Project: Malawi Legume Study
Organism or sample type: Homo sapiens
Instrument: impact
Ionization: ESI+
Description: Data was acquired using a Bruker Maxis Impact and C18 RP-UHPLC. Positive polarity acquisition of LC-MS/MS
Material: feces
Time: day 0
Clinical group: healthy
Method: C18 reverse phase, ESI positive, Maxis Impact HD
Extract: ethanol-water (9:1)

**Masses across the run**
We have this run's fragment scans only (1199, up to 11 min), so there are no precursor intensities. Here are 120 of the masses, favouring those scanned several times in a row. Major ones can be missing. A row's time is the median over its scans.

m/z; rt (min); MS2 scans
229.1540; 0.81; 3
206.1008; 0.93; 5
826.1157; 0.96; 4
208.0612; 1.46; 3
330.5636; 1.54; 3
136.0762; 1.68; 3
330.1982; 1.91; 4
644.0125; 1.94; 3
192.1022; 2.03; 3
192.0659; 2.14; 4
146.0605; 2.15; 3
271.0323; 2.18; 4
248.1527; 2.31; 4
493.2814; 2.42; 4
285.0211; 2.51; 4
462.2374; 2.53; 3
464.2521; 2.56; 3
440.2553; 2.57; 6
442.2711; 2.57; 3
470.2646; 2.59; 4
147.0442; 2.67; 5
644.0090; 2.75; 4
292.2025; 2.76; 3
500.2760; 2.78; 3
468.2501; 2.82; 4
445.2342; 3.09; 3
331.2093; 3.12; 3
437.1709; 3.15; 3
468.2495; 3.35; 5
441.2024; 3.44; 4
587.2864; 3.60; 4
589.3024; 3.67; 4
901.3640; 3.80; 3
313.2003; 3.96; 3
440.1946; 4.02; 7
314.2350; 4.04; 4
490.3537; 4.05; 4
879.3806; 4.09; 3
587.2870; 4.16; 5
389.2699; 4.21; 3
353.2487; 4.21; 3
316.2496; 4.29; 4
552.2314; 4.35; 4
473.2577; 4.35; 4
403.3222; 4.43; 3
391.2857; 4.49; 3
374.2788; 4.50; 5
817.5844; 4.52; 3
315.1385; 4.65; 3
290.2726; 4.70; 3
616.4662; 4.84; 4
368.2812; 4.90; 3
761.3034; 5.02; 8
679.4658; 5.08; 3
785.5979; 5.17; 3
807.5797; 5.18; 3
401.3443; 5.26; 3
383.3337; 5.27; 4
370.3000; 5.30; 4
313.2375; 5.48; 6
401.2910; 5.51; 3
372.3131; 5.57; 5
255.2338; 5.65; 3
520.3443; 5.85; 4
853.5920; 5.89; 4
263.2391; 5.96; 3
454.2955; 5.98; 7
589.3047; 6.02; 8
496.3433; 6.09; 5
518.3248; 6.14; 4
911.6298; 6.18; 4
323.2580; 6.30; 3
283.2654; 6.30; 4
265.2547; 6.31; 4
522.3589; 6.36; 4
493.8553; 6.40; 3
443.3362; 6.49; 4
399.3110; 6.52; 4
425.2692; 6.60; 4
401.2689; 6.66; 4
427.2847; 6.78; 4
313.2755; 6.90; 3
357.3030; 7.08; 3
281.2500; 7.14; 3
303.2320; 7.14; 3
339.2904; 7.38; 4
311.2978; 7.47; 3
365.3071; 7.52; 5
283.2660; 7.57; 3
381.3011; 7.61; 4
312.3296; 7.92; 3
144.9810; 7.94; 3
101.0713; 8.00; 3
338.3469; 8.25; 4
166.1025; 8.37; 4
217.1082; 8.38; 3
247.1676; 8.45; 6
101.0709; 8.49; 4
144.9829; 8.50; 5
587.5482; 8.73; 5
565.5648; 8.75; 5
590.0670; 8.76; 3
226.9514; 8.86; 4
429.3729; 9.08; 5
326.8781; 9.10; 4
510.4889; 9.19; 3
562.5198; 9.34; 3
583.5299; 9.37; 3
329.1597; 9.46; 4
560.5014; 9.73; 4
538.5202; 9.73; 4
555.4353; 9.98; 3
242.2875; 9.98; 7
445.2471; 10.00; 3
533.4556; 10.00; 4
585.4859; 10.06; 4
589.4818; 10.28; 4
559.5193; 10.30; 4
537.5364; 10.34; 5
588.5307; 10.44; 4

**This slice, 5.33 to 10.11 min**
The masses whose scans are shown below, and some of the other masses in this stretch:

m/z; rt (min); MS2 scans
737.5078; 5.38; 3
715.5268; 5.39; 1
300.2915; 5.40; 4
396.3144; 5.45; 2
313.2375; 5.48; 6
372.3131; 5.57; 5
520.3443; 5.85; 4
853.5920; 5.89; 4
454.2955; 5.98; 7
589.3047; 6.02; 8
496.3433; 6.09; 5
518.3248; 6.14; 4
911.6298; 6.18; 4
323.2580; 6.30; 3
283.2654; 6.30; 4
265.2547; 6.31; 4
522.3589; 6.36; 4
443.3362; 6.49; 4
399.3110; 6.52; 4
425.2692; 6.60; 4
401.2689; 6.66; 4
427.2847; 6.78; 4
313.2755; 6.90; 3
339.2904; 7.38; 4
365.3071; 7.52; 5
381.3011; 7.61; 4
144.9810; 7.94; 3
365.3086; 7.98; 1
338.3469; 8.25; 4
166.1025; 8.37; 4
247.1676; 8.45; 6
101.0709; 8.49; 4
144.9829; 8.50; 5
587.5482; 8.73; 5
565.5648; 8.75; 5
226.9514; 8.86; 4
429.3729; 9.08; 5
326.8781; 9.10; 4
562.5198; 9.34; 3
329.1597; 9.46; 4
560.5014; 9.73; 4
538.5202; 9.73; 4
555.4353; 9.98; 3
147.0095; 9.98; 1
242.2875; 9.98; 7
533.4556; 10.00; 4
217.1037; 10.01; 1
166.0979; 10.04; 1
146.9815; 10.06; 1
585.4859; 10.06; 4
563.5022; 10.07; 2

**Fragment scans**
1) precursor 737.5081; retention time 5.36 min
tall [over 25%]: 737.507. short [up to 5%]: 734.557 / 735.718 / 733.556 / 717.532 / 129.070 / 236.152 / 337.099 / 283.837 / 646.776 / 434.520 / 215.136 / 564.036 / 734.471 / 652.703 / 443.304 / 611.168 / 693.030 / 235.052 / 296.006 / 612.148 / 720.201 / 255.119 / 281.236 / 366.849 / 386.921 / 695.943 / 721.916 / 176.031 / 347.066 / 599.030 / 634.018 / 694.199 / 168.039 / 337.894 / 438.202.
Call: Tentative composition C36H74NaO13+. This ion alone may not settle the call.

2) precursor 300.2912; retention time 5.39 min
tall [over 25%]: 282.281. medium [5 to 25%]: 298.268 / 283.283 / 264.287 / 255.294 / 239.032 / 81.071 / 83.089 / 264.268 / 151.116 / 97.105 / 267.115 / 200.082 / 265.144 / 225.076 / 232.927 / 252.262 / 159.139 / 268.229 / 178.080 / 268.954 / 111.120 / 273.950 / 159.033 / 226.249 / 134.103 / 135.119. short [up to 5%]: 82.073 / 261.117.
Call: Mass differences fit H2O to 282.281. Likely formula C18H37NO2 ([M+H]+, ion C18H38NO2+). Confidence 0.85.

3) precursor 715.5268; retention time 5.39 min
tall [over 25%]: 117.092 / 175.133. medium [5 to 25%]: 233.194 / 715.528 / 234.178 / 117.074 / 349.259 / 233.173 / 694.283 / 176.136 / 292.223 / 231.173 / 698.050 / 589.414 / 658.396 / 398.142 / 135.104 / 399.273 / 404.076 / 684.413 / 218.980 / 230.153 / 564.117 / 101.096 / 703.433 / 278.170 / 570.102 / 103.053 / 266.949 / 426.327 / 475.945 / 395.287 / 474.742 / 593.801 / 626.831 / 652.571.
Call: [M+H]+ of C36H74O13, probably PPG (12), CC(O)COC(C)COC(C)COC(C)COC(C)COC(C)COC(C)COC(C)COC(C)COC(C)COC(C)COC(C)CO. Confidence 0.85. Class: Organooxygen compounds.
Possible structures for C36H74O13 [M+H]+ (probability): PPG (12), CC(O)COC(C)COC(C)COC(C)COC(C)COC(C)COC(C)COC(C)COC(C)COC(C)COC(C)COC(C)CO 85% | other 15%

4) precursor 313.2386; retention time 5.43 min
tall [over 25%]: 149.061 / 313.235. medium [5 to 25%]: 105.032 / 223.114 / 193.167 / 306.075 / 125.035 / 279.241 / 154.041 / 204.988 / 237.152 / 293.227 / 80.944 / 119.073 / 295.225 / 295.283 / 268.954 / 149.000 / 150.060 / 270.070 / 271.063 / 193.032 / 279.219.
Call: Likely formula C18H32O4 ([M+H]+, ion C18H33O4+). A better scan would help confirm this. Confidence 0.71.

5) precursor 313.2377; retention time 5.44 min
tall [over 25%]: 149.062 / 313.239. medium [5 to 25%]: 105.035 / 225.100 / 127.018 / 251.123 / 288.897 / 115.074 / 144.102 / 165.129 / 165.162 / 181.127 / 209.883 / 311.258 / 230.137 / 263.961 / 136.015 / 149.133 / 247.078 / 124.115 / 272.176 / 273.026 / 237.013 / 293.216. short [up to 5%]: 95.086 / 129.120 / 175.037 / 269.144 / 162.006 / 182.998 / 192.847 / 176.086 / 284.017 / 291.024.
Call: Likely formula C18H32O4 ([M+H]+, ion C18H33O4+). A better scan would help confirm this. Confidence 0.71.

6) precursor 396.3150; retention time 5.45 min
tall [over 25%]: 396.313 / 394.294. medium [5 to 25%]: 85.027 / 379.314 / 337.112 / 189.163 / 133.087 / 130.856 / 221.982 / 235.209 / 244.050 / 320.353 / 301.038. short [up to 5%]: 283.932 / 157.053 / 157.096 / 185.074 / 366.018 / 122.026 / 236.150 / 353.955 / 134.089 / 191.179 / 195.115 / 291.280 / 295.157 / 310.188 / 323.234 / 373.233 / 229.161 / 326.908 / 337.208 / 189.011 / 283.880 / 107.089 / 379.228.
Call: Ion formula C23H42NO4+; adduct and structure open. A better scan would help confirm this.

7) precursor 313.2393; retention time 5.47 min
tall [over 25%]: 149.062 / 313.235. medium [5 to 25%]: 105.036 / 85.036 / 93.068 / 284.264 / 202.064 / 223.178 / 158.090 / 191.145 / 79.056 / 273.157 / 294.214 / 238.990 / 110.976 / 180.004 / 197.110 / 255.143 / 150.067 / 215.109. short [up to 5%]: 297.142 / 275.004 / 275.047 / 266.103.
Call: Small ions: 79.056 C6H7+. Formula candidates: C18H33O4+ 0.23. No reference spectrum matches.

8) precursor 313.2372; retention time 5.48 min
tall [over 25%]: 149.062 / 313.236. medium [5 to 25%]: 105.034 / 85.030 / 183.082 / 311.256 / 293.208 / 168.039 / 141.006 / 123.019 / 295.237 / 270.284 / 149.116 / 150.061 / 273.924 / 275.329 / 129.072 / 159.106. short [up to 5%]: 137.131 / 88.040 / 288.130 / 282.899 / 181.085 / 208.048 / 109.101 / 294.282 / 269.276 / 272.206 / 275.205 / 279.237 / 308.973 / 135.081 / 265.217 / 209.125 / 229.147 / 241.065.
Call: Tentative composition C18H33O4+. A better scan would help confirm this. Confidence 0.84.

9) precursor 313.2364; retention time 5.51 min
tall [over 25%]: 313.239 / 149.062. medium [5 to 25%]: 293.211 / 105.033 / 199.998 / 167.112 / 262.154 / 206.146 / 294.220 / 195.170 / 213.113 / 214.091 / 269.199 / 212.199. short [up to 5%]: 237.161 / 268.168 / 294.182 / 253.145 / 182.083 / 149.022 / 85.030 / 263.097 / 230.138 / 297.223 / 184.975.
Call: Tentative composition C18H33O4+. A better scan would help confirm this. Confidence 0.84.

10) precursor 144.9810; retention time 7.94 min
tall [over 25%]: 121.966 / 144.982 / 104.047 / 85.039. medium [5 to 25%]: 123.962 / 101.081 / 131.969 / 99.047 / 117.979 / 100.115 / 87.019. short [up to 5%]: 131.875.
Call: Tentative composition C2H7ClO3P+. A better scan would help confirm this. Some main peaks are unassigned, so the spectrum may be mixed.

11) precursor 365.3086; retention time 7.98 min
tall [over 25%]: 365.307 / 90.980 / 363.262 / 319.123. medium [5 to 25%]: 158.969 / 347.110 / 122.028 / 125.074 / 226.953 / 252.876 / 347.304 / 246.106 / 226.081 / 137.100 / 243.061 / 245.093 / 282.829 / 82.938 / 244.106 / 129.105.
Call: Tentative composition C21H42NaO3+. This ion alone may not settle the call.

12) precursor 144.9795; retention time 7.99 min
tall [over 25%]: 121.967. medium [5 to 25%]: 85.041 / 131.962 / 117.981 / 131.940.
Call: Reads as inorganic or metal-containing ion. A better scan would help confirm this. Confidence 0.58.

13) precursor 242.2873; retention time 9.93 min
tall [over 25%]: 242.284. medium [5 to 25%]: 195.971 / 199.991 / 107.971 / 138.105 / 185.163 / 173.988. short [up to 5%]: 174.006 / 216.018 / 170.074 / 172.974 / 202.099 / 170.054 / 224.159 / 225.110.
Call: Tentative composition C16H36N+. A better scan would help confirm this.

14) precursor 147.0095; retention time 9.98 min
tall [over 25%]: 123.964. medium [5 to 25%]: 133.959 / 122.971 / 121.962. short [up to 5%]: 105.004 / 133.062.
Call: Reads as inorganic or metal-containing ion. Confidence 0.80.

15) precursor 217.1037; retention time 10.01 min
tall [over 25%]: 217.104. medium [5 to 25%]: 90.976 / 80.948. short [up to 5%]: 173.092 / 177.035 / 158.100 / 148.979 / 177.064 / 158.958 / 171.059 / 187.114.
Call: Reads as inorganic or metal-containing ion. A better scan would help confirm this. Confidence 0.71.

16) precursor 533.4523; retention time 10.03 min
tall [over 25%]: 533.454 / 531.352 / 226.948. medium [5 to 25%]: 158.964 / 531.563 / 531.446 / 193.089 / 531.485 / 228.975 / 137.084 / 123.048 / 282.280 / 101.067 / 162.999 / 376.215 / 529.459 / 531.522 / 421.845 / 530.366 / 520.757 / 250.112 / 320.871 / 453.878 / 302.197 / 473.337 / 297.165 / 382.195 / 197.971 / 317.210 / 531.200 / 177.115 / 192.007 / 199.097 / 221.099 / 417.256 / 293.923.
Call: Tentative composition C32H62NaO4+. This ion alone may not settle the call. Some main peaks are unassigned, so the spectrum may be mixed.

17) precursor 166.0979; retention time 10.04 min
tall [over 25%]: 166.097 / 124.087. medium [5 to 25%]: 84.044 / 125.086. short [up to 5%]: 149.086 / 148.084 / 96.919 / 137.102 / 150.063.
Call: Mass differences fit C2H2O to 124.087. Likely formula C8H11N3O ([M+H]+, ion C8H12N3O+). Confidence 0.86.
Possible structures for C8H11N3O [M+H]+ (probability): N-(2,5-dimethylpyrimidin-4-yl)acetamide, CC(=O)Nc1nc(C)ncc1C (in silico) 9% | CC(=O)Nc1cnc(C)nc1C (in silico) 4% | CC(=O)Nc1nc(C)cnc1C (in silico) 4% | other 83%

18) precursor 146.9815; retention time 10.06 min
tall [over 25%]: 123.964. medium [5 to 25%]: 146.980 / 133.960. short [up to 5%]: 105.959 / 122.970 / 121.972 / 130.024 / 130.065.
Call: Reads as inorganic or metal-containing ion. Confidence 0.80.

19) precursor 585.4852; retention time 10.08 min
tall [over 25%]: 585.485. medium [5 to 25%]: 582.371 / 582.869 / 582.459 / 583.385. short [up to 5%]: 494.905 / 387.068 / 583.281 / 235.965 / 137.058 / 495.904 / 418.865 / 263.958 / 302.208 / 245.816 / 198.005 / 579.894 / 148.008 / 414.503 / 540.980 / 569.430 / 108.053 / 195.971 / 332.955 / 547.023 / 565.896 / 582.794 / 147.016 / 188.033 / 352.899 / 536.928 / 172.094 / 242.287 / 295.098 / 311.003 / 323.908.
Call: Tentative composition C36H66NaO4+. A better scan would help confirm this.

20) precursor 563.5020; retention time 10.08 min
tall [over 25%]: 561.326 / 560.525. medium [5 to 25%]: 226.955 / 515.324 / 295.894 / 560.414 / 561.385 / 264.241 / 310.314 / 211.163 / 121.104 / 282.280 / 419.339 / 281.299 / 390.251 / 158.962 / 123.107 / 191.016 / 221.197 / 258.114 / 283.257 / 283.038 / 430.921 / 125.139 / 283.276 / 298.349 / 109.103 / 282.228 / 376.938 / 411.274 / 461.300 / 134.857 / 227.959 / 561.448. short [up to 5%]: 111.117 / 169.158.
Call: Tentative composition C36H67O4+. A better scan would help confirm this. Some main peaks are unassigned, so the spectrum may be mixed.

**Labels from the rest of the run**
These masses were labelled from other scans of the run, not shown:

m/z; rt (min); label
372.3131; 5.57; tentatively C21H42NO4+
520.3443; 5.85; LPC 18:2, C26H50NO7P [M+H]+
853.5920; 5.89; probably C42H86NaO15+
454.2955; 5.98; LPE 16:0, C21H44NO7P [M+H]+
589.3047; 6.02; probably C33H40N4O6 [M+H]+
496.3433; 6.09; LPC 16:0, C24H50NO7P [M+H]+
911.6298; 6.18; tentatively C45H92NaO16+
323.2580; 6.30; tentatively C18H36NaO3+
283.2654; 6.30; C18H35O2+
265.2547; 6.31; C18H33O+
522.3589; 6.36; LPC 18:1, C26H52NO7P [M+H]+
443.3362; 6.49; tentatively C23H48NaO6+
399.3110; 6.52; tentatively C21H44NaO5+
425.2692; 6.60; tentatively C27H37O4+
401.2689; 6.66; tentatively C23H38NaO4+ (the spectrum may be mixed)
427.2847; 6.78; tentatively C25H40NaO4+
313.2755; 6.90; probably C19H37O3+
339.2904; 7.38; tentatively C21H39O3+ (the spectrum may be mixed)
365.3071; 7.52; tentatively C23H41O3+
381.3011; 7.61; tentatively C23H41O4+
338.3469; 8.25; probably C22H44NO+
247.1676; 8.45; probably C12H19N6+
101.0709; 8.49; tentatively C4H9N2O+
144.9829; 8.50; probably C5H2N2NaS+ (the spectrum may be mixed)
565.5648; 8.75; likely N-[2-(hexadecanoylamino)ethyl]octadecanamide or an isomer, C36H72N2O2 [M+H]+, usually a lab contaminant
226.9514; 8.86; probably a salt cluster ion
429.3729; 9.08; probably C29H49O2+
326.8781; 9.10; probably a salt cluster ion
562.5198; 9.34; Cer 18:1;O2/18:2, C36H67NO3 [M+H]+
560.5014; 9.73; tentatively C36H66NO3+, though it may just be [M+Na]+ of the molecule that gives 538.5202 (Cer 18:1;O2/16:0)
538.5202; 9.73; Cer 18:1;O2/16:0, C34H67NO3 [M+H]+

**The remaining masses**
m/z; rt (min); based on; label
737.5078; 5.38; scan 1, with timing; probably [M+Na]+ of the molecule that gives 715.5268 (likely PPG (12)), usually a lab contaminant
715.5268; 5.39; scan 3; likely PPG (12), C36H74O13 [M+H]+, usually a lab contaminant
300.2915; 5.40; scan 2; probably C18H37NO2 [M+H]+
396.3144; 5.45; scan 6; probably C23H42NO4+
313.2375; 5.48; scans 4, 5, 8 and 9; probably C18H32O4 [M+H]+
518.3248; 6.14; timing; probably [M+Na]+ of the molecule that gives 496.3433 (LPC 16:0)
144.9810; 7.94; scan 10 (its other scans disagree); tentatively C2H7ClO3P+ (the spectrum may be mixed)
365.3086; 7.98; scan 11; tentatively C21H42NaO3+
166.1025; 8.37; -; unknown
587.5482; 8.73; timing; probably [M+Na]+ of the molecule that gives 565.5648 (likely N-[2-(hexadecanoylamino)ethyl]octadecanamide or an isomer), usually a lab contaminant
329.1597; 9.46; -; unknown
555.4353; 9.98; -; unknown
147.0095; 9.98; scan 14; probably an inorganic or metal-containing ion
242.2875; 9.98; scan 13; tentatively C16H36N+
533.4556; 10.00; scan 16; tentatively C32H62NaO4+ (the spectrum may be mixed)
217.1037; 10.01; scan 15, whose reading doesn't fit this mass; unknown
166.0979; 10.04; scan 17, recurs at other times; probably C8H11N3O [M+H]+ (perhaps background, or a peak's tail)
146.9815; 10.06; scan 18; probably an inorganic or metal-containing ion
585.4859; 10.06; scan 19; tentatively C36H66NaO4+
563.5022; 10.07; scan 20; tentatively C36H67O4+ (the spectrum may be mixed)

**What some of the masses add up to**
- At 5.39 min, 2 masses probably come from one molecule, likely PPG (12) (C36H74O13), usually a lab contaminant: 715.5268 [M+H]+ and 737.5078 [M+Na]+.
- At 6.09 min, 2 masses probably come from one molecule, LPC 16:0 (C24H50NO7P): 496.3433 [M+H]+ and 518.3248 [M+Na]+.
- At 8.75 min, 2 masses probably come from one molecule, likely N-[2-(hexadecanoylamino)ethyl]octadecanamide or an isomer (C36H72N2O2), usually a lab contaminant: 565.5648 [M+H]+ and 587.5482 [M+Na]+.